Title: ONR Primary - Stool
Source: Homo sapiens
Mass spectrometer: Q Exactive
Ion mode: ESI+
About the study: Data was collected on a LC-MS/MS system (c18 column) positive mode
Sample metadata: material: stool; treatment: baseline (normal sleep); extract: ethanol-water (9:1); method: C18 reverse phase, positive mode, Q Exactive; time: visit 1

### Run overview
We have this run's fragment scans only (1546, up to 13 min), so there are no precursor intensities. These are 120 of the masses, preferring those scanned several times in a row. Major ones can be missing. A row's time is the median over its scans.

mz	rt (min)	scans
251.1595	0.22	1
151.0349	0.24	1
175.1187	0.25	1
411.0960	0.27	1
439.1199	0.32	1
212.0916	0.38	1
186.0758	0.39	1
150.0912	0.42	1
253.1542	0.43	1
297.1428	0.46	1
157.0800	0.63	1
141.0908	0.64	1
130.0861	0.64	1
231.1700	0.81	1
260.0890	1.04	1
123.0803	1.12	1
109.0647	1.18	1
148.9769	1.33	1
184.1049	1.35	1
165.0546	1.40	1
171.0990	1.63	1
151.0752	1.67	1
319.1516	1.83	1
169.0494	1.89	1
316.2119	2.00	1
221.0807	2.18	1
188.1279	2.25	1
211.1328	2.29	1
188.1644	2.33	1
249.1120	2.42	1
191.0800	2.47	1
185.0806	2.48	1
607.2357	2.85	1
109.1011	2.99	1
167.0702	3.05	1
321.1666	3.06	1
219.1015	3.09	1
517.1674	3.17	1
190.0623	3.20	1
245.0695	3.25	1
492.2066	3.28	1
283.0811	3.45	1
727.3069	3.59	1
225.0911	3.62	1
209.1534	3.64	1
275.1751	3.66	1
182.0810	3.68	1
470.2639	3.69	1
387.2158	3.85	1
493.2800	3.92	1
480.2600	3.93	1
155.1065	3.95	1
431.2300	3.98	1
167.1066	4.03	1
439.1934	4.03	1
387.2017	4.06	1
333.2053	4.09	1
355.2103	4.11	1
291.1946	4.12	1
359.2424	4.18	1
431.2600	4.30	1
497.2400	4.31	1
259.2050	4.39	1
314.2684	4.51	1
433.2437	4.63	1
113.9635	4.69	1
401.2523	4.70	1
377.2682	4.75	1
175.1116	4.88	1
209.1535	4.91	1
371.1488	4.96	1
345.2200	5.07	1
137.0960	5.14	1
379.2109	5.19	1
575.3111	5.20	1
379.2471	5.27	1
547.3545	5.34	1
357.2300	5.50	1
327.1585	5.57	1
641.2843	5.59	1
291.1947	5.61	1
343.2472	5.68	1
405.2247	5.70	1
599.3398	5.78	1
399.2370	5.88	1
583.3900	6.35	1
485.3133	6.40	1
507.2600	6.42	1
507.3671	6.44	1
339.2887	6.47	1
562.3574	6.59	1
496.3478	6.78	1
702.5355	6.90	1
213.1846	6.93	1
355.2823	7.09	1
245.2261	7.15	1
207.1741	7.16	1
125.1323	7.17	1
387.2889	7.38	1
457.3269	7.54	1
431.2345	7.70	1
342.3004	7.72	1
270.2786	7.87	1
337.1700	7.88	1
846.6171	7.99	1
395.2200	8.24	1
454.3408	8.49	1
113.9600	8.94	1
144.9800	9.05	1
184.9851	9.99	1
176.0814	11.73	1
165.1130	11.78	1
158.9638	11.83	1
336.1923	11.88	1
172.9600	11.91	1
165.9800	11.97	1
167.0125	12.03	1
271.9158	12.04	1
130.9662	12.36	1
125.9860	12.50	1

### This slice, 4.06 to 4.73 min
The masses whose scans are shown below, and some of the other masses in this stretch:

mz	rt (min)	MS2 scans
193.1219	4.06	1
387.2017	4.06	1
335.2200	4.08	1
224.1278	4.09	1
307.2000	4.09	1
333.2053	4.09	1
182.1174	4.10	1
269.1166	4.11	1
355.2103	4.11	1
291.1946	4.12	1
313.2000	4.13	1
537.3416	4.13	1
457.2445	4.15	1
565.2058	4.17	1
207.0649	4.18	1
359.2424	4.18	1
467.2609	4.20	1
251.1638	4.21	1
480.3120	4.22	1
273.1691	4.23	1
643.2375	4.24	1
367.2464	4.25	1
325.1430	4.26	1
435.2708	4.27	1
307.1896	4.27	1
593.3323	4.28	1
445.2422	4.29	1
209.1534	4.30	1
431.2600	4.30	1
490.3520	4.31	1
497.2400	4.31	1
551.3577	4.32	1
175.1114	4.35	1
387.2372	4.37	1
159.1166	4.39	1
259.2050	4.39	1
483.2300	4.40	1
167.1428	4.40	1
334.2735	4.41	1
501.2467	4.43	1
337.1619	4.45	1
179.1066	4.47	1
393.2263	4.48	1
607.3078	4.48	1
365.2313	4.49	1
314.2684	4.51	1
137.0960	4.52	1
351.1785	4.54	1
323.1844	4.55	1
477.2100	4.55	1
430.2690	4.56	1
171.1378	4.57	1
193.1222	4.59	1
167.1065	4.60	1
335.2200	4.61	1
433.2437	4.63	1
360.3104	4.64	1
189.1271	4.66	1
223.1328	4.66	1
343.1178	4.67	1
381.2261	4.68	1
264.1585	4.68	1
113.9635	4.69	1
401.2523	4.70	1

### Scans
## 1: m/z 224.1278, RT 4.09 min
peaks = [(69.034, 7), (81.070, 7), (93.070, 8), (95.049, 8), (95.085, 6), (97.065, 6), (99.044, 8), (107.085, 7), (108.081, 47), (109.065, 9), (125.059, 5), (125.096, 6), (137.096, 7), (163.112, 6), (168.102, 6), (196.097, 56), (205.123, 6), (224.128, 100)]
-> Composition C12H18NO3+; not identified further.
Annotated peaks:
  69.034: C4H5O+
  81.070: C6H9+
  93.070: C7H9+
  95.049: C6H7O+
  95.085: C7H11+
  97.065: C6H9O+
  99.044: C5H7O2+
  107.085: C8H11+
  108.081: C7H10N+
  109.065: C7H9O+
  125.059: C7H9O2+
  125.096: C8H13O+
  137.096: C9H13O+
  163.112: C11H15O+
  168.102: C9H14NO2+
  196.097: C10H14NO3+
  224.128: C12H18NO3+ precursor

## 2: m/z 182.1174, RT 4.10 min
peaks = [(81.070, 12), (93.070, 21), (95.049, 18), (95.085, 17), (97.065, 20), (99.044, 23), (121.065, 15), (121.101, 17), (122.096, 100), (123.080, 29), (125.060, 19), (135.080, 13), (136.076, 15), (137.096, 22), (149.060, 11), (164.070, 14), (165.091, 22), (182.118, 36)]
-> Composition C10H16NO2+; not identified further.
Annotated peaks:
  81.070: C6H9+
  93.070: C7H9+
  95.049: C6H7O+
  95.085: C7H11+
  97.065: C6H9O+
  99.044: C5H7O2+
  121.065: C8H9O+
  121.101: C9H13+
  122.096: C8H12N+
  123.080: C8H11O+
  125.060: C7H9O2+
  135.080: C9H11O+
  136.076: C8H10NO+
  137.096: C9H13O+
  165.091: C10H13O2+
  182.118: C10H16NO2+ precursor

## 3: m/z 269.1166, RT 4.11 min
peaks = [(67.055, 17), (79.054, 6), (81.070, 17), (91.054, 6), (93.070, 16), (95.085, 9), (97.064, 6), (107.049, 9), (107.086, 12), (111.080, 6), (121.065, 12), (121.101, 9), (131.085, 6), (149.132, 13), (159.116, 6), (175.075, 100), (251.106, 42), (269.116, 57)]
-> Composition C17H17O3+; not identified further.
Annotated peaks:
  67.055: C5H7+
  79.054: C6H7+
  81.070: C6H9+
  91.054: C7H7+
  93.070: C7H9+
  95.085: C7H11+
  97.064: C6H9O+
  107.049: C7H7O+
  107.086: C8H11+
  111.080: C7H11O+
  121.065: C8H9O+
  121.101: C9H13+
  131.085: C10H11+
  175.075: C11H11O2+
  251.106: C17H15O2+
  269.116: C17H17O3+ precursor

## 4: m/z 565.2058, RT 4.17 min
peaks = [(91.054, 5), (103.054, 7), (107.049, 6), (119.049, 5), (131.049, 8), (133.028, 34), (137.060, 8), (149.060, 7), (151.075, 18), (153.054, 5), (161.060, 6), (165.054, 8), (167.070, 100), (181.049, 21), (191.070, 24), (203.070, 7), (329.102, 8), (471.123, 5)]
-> Composition C31H33O10+; not identified further.
Annotated peaks:
  91.054: C7H7+
  103.054: C8H7+
  107.049: C7H7O+
  119.049: C8H7O+
  131.049: C9H7O+
  133.028: C8H5O2+
  137.060: C8H9O2+
  149.060: C9H9O2+
  151.075: C9H11O2+
  153.054: C8H9O3+
  161.060: C10H9O2+
  165.054: C9H9O3+
  167.070: C9H11O3+
  181.049: C9H9O4+
  191.070: C11H11O3+
  203.070: C12H11O3+
  329.102: C18H17O6+

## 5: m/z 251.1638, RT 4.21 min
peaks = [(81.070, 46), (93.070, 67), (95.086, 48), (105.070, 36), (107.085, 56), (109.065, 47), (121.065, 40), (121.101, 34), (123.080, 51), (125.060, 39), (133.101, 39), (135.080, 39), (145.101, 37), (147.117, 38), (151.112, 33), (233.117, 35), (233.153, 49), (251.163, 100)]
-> Likely formula C15H22O3 ([M+H]+, ion C15H23O3+).
Annotated peaks:
  81.070: C6H9+
  93.070: C7H9+
  95.086: C7H11+
  105.070: C8H9+
  107.085: C8H11+
  109.065: C7H9O+
  121.065: C8H9O+
  121.101: C9H13+
  123.080: C8H11O+
  125.060: C7H9O2+
  133.101: C10H13+
  135.080: C9H11O+
  145.101: C11H13+
  147.117: C11H15+
  151.112: C10H15O+
  233.153: C15H21O2+
  251.163: C15H23O3+ precursor
Structure candidates for C15H22O3 [M+H]+, most likely first:
  0.27 2-cis,4-trans-xanthoxin, CC(C=CC12OC1(C)CC(O)CC2(C)C)=CC=O
  0.07 CC(C=CC1(O)C(C)=CC(O)CC1(C)C)=CC=O
  0.66 other

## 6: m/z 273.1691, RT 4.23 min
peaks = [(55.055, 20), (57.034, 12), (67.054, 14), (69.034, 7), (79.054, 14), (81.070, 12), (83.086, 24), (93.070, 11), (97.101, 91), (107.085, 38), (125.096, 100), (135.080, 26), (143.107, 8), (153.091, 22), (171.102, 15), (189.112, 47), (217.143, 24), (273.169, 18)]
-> Likely formula C14H24O5 ([M+H]+, ion C14H25O5+).
Annotated peaks:
  55.055: C4H7+
  57.034: C3H5O+
  67.054: C5H7+
  69.034: C4H5O+
  79.054: C6H7+
  81.070: C6H9+
  83.086: C6H11+
  93.070: C7H9+
  97.101: C7H13+
  107.085: C8H11+
  125.096: C8H13O+
  135.080: C9H11O+
  143.107: C8H15O2+
  153.091: C9H13O2+
  171.102: C9H15O3+
  189.112: C9H17O4+
  217.143: C11H21O4+
  273.169: C14H25O5+ precursor

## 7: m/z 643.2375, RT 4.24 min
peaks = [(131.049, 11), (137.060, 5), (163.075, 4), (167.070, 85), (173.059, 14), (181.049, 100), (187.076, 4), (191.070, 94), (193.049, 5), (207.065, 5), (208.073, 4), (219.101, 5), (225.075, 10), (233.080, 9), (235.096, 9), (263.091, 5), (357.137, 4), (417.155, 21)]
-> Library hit: HDPP-syringaresinol; C33H38O13; [M+H]+; COc1cc(C(=O)C(CO)Oc2c(OC)cc(C3OCC4C(c5cc(OC)c(O)c(OC)c5)OCC34)cc2OC)cc(OC)c1O. Regioisomers cannot be ruled out by MS2.
Annotated peaks:
  131.049: C9H7O+
  137.060: C8H9O2+
  163.075: C10H11O2+
  167.070: C9H11O3+
  173.059: C11H9O2+
  181.049: C9H9O4+
  187.076: C12H11O2+
  191.070: C11H11O3+
  207.065: C11H11O4+
  219.101: C13H15O3+
  225.075: C11H13O5+
  233.080: C13H13O4+
  235.096: C13H15O4+
  263.091: C14H15O5+
  417.155: C22H25O8+

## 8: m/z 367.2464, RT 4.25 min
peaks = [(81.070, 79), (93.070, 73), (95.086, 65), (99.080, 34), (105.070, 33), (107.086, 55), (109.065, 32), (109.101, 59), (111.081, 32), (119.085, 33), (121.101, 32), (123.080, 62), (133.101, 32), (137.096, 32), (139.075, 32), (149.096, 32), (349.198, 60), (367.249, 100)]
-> Composition C21H35O5+; not identified further.
Annotated peaks:
  81.070: C6H9+
  93.070: C7H9+
  95.086: C7H11+
  99.080: C6H11O+
  105.070: C8H9+
  107.086: C8H11+
  109.065: C7H9O+
  109.101: C8H13+
  111.081: C7H11O+
  119.085: C9H11+
  121.101: C9H13+
  123.080: C8H11O+
  133.101: C10H13+
  137.096: C9H13O+
  139.075: C8H11O2+
  149.096: C10H13O+
  367.249: C21H35O5+ precursor

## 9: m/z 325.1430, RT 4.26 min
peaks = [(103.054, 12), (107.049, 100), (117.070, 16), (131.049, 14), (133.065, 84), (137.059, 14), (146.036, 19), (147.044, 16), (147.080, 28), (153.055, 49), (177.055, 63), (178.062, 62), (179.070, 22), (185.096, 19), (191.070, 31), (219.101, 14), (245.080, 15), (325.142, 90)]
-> Composition C20H21O4+; not identified further.
Annotated peaks:
  103.054: C8H7+
  107.049: C7H7O+
  117.070: C9H9+
  131.049: C9H7O+
  133.065: C9H9O+
  137.059: C8H9O2+
  146.036: C9H6O2+•
  147.044: C9H7O2+
  147.080: C10H11O+
  153.055: C8H9O3+
  177.055: C10H9O3+
  178.062: C10H10O3+•
  179.070: C10H11O3+
  185.096: C13H13O+
  191.070: C11H11O3+
  219.101: C13H15O3+
  325.142: C20H21O4+ precursor

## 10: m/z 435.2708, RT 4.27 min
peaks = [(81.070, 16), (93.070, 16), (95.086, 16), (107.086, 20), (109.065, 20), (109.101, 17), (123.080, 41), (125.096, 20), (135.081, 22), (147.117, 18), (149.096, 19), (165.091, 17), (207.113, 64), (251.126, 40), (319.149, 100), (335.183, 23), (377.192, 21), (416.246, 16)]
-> Low-mass fragments fit 149.096 C10H13O+, 147.117 C11H15+, 135.081 C9H11O+, 125.096 C8H13O+, 123.080 C8H11O+, 109.101 C8H13+, 109.065 C7H9O+, 107.086 C8H11+, 95.086 C7H11+, 93.070 C7H9+, 81.070 C6H9+. No confident formula. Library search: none.

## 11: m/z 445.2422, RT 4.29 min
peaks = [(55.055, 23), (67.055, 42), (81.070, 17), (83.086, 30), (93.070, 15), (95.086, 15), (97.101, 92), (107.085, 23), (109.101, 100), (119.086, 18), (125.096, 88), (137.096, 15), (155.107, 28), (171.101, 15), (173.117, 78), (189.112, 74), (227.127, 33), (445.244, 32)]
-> Tentative composition C22H37O9+.
Annotated peaks:
  55.055: C4H7+
  67.055: C5H7+
  81.070: C6H9+
  83.086: C6H11+
  93.070: C7H9+
  95.086: C7H11+
  97.101: C7H13+
  107.085: C8H11+
  109.101: C8H13+
  119.086: C9H11+
  125.096: C8H13O+
  137.096: C9H13O+
  155.107: C9H15O2+
  171.101: C9H15O3+
  173.117: C9H17O3+
  189.112: C9H17O4+
  227.127: C12H19O4+
  445.244: C22H37O9+ precursor

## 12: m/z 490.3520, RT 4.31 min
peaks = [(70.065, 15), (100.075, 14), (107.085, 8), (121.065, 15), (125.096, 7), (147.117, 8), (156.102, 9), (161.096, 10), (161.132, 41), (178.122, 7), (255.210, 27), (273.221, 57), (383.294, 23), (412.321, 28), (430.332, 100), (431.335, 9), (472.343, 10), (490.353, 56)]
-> Composition C29H48NO5+; not identified further.
Annotated peaks:
  70.065: C4H8N+
  100.075: C5H10NO+
  107.085: C8H11+
  121.065: C8H9O+
  125.096: C8H13O+
  147.117: C11H15+
  156.102: C8H14NO2+
  161.096: C11H13O+
  161.132: C12H17+
  178.122: C11H16NO+
  255.210: C19H27+
  273.221: C19H29O+
  383.294: C26H39O2+
  412.321: C27H42NO2+
  430.332: C27H44NO3+
  472.343: C29H46NO4+
  490.353: C29H48NO5+ precursor

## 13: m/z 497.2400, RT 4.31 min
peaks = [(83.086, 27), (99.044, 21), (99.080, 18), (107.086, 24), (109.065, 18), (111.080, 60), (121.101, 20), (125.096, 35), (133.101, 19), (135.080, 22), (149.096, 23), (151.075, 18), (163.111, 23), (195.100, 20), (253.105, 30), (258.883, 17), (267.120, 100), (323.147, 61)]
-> Low-mass fragments fit 149.096 C10H13O+, 135.080 C9H11O+, 133.101 C10H13+, 125.096 C8H13O+, 121.101 C9H13+, 111.080 C7H11O+, 109.065 C7H9O+, 107.086 C8H11+, 99.080 C6H11O+, 99.044 C5H7O2+, 83.086 C6H11+. No confident formula. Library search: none.

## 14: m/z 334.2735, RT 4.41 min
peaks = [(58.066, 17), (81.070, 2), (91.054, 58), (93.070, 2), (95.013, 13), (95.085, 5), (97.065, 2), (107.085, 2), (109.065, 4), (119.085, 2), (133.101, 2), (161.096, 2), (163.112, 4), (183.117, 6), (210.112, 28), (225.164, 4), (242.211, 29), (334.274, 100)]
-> Likely formula C21H36NO2 ([M]+, ion C21H36NO2+).
Annotated peaks:
  58.066: C3H8N+
  91.054: C7H7+
  95.013: C5H3O2+
  95.085: C7H11+
  109.065: C7H9O+
  163.112: C11H15O+
  183.117: C14H15+
  242.211: C14H28NO2+
  334.274: C21H36NO2+ precursor
Structure candidates for C21H36NO2 [M]+, most likely first:
  0.22 C[N+](C)(CCCCCCCCCCCC(=O)O)Cc1ccccc1 (in silico)
  0.78 other

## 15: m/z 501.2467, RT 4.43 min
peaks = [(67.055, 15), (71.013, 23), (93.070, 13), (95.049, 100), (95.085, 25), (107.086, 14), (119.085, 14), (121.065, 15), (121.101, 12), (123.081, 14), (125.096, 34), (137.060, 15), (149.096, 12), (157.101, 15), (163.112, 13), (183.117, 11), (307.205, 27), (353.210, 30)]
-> Tentative composition C28H37O8+.
Annotated peaks:
  67.055: C5H7+
  71.013: C3H3O2+
  93.070: C7H9+
  95.049: C6H7O+
  95.085: C7H11+
  107.086: C8H11+
  119.085: C9H11+
  121.065: C8H9O+
  121.101: C9H13+
  123.081: C8H11O+
  125.096: C8H13O+
  137.060: C8H9O2+
  149.096: C10H13O+
  157.101: C12H13+
  163.112: C11H15O+
  183.117: C14H15+
  307.205: C22H27O+
  353.210: C23H29O3+

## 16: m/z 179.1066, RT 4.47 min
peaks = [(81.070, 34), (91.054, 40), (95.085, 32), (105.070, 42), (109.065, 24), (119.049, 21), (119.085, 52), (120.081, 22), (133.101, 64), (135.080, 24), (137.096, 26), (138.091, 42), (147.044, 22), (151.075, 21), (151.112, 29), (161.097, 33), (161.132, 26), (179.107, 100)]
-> Losses from the precursor: H2O to 161.097, CO to 151.112, CH2O2 to 133.101, C2H4O2 to 119.085. Low-mass fragments fit 151.112 C10H15O+, 138.091 C8H12NO+, 137.096 C9H13O+, 135.080 C9H11O+, 133.101 C10H13+, 120.081 C8H10N+, 119.085 C9H11+, 109.065 C7H9O+, 105.070 C8H9+, 95.085 C7H11+, 91.054 C7H7+, 81.070 C6H9+. Commonly read as 120.081 (phenylalanine immonium), 91.054 (benzyl or tropylium), though other structures fit. No confident formula. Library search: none.

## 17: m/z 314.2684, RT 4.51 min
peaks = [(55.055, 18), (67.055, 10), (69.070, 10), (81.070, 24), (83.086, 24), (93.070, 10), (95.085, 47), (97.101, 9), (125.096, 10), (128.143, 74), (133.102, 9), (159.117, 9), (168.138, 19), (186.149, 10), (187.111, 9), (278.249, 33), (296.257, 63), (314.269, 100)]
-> Composition C18H36NO3+; not identified further.
Annotated peaks:
  55.055: C4H7+
  67.055: C5H7+
  69.070: C5H9+
  81.070: C6H9+
  83.086: C6H11+
  93.070: C7H9+
  95.085: C7H11+
  97.101: C7H13+
  125.096: C8H13O+
  128.143: C8H18N+
  133.102: C10H13+
  159.117: C12H15+
  168.138: C10H18NO+
  186.149: C10H20NO2+
  278.249: C18H32NO+
  296.257: C18H34NO2+
  314.269: C18H36NO3+ precursor

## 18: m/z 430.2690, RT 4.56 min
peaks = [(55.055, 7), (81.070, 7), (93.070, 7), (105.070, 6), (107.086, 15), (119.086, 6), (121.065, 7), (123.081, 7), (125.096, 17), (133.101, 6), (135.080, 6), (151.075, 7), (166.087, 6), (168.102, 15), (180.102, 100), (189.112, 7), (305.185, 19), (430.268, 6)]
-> Composition C24H36N3O4+; not identified further. This scan alone may not settle the call.
Annotated peaks:
  55.055: C4H7+
  81.070: C6H9+
  93.070: C7H9+
  105.070: C8H9+
  107.086: C8H11+
  119.086: C9H11+
  121.065: C8H9O+
  123.081: C8H11O+
  125.096: C8H13O+
  133.101: C10H13+
  135.080: C9H11O+
  151.075: C9H11O2+
  166.087: C9H12NO2+
  168.102: C9H14NO2+
  180.102: C10H14NO2+
  189.112: C9H17O4+
  305.185: C17H25N2O3+
  430.268: C24H36N3O4+ precursor

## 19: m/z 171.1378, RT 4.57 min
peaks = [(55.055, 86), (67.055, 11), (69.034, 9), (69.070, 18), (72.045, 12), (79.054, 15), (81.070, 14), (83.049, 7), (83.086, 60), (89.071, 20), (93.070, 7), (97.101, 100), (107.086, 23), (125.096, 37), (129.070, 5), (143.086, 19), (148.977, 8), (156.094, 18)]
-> Composition C10H19O2+; not identified further.
Annotated peaks:
  55.055: C4H7+
  67.055: C5H7+
  69.034: C4H5O+
  69.070: C5H9+
  79.054: C6H7+
  81.070: C6H9+
  83.049: C5H7O+
  83.086: C6H11+
  93.070: C7H9+
  97.101: C7H13+
  107.086: C8H11+
  125.096: C8H13O+

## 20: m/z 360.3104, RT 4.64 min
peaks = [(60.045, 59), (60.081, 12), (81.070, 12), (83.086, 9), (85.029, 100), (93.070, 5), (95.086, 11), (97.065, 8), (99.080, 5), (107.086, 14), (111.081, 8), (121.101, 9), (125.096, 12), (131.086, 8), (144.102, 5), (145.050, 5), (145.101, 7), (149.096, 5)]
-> Tentative composition C20H42NO4+.
Annotated peaks:
  60.045: C2H6NO+
  60.081: C3H10N+
  81.070: C6H9+
  83.086: C6H11+
  85.029: C4H5O2+
  93.070: C7H9+
  95.086: C7H11+
  97.065: C6H9O+
  99.080: C6H11O+
  107.086: C8H11+
  111.081: C7H11O+
  121.101: C9H13+
  125.096: C8H13O+
  131.086: C10H11+
  144.102: C7H14NO2+
  145.050: C6H9O4+
  145.101: C11H13+
  149.096: C10H13O+

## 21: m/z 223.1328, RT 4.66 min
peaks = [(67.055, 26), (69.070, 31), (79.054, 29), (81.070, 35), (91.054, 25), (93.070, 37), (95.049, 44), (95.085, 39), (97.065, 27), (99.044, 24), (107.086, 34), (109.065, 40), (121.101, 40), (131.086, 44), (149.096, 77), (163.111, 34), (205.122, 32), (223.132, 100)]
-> Composition C13H19O3+; not identified further.
Annotated peaks:
  67.055: C5H7+
  69.070: C5H9+
  79.054: C6H7+
  81.070: C6H9+
  91.054: C7H7+
  93.070: C7H9+
  95.049: C6H7O+
  95.085: C7H11+
  97.065: C6H9O+
  99.044: C5H7O2+
  107.086: C8H11+
  109.065: C7H9O+
  121.101: C9H13+
  131.086: C10H11+
  149.096: C10H13O+
  163.111: C11H15O+
  205.122: C13H17O2+
  223.132: C13H19O3+ precursor

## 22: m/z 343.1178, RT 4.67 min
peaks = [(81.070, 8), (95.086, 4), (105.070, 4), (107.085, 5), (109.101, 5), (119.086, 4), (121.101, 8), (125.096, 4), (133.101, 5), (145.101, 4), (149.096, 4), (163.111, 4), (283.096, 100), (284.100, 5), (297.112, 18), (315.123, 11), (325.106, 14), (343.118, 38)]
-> Tentative composition C19H19O6+.
Annotated peaks:
  81.070: C6H9+
  95.086: C7H11+
  107.085: C8H11+
  109.101: C8H13+
  119.086: C9H11+
  121.101: C9H13+
  125.096: C8H13O+
  133.101: C10H13+
  145.101: C11H13+
  149.096: C10H13O+
  283.096: C17H15O4+
  297.112: C18H17O4+
  315.123: C18H19O5+
  325.106: C19H17O5+
  343.118: C19H19O6+ precursor

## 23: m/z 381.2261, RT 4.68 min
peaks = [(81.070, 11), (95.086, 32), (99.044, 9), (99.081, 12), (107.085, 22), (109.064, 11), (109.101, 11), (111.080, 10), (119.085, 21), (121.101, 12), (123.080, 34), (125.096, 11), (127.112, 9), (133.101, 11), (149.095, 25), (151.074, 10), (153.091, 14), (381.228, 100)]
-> Tentative composition C21H33O6+.
Annotated peaks:
  81.070: C6H9+
  95.086: C7H11+
  99.044: C5H7O2+
  99.081: C6H11O+
  107.085: C8H11+
  109.064: C7H9O+
  109.101: C8H13+
  111.080: C7H11O+
  119.085: C9H11+
  121.101: C9H13+
  123.080: C8H11O+
  125.096: C8H13O+
  127.112: C8H15O+
  133.101: C10H13+
  149.095: C10H13O+
  151.074: C9H11O2+
  153.091: C9H13O2+
  381.228: C21H33O6+ precursor

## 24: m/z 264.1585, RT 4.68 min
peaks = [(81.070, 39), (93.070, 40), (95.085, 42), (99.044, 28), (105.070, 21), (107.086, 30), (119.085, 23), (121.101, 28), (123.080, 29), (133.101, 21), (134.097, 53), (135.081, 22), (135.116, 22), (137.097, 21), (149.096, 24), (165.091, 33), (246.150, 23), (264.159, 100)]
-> Composition C15H22NO3+; not identified further.
Annotated peaks:
  81.070: C6H9+
  93.070: C7H9+
  95.085: C7H11+
  99.044: C5H7O2+
  105.070: C8H9+
  107.086: C8H11+
  119.085: C9H11+
  121.101: C9H13+
  123.080: C8H11O+
  133.101: C10H13+
  134.097: C9H12N+
  135.081: C9H11O+
  135.116: C10H15+
  137.097: C9H13O+
  149.096: C10H13O+
  165.091: C10H13O2+
  246.150: C15H20NO2+
  264.159: C15H22NO3+ precursor

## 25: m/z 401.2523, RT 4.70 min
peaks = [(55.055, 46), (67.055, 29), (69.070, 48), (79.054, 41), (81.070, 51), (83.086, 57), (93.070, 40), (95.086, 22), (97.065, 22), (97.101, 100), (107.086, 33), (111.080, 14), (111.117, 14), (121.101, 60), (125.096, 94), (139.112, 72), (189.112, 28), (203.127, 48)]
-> Likely formula C21H36O7 ([M+H]+, ion C21H37O7+).
Annotated peaks:
  55.055: C4H7+
  67.055: C5H7+
  69.070: C5H9+
  79.054: C6H7+
  81.070: C6H9+
  83.086: C6H11+
  93.070: C7H9+
  95.086: C7H11+
  97.065: C6H9O+
  97.101: C7H13+
  107.086: C8H11+
  111.080: C7H11O+
  111.117: C8H15+
  121.101: C9H13+
  125.096: C8H13O+
  139.112: C9H15O+
  189.112: C9H17O4+
  203.127: C10H19O4+
Structure candidates for C21H36O7 [M+H]+, most likely first:
  0.10 Bonactin, CCC(O)CC1CCC(C(C)C(=O)OC(C)CC2CCC(C(C)C(=O)O)O2)O1
  0.90 other

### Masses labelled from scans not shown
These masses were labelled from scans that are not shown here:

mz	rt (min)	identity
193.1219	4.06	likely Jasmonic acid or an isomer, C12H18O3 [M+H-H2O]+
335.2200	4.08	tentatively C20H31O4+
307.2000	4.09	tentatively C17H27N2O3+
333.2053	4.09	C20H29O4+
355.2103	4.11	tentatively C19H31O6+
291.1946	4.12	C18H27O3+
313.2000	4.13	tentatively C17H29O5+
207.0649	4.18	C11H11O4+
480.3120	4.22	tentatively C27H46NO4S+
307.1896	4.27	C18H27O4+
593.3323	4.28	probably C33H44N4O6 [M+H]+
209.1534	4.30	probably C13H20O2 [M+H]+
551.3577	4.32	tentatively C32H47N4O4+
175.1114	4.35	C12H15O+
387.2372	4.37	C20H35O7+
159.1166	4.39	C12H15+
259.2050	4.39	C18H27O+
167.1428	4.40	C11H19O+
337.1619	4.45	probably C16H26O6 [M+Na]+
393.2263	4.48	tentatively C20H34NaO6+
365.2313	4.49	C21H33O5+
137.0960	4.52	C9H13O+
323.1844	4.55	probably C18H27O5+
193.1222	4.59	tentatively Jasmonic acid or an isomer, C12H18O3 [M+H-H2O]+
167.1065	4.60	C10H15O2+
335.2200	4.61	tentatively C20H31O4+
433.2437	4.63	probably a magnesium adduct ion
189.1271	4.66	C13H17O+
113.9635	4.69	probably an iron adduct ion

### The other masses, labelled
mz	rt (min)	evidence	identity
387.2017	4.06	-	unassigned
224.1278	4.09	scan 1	C12H18NO3+
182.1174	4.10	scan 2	C10H16NO2+
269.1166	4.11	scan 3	C17H17O3+
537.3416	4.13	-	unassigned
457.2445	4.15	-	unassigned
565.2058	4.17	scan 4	C31H33O10+
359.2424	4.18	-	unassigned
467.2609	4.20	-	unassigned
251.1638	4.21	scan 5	probably C15H22O3 [M+H]+
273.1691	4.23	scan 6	probably C14H24O5 [M+H]+
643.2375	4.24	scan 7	putatively HDPP-syringaresinol, C33H38O13 [M+H]+
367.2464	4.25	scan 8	C21H35O5+
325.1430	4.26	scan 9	C20H21O4+
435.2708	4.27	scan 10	unassigned
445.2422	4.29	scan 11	tentatively C22H37O9+
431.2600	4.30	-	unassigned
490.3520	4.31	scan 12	C29H48NO5+
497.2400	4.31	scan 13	unassigned
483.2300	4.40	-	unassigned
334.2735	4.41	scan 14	probably C21H36NO2 [M]+
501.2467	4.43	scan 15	tentatively C28H37O8+
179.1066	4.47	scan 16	unassigned
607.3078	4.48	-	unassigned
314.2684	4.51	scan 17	C18H36NO3+
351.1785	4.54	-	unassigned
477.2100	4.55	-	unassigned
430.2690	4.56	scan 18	probably C24H36N3O4+
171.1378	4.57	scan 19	C10H19O2+
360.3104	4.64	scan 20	tentatively C20H42NO4+
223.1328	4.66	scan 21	C13H19O3+
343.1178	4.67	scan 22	tentatively C19H19O6+
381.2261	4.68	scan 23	tentatively C21H33O6+
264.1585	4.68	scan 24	C15H22NO3+
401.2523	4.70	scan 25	probably C21H36O7 [M+H]+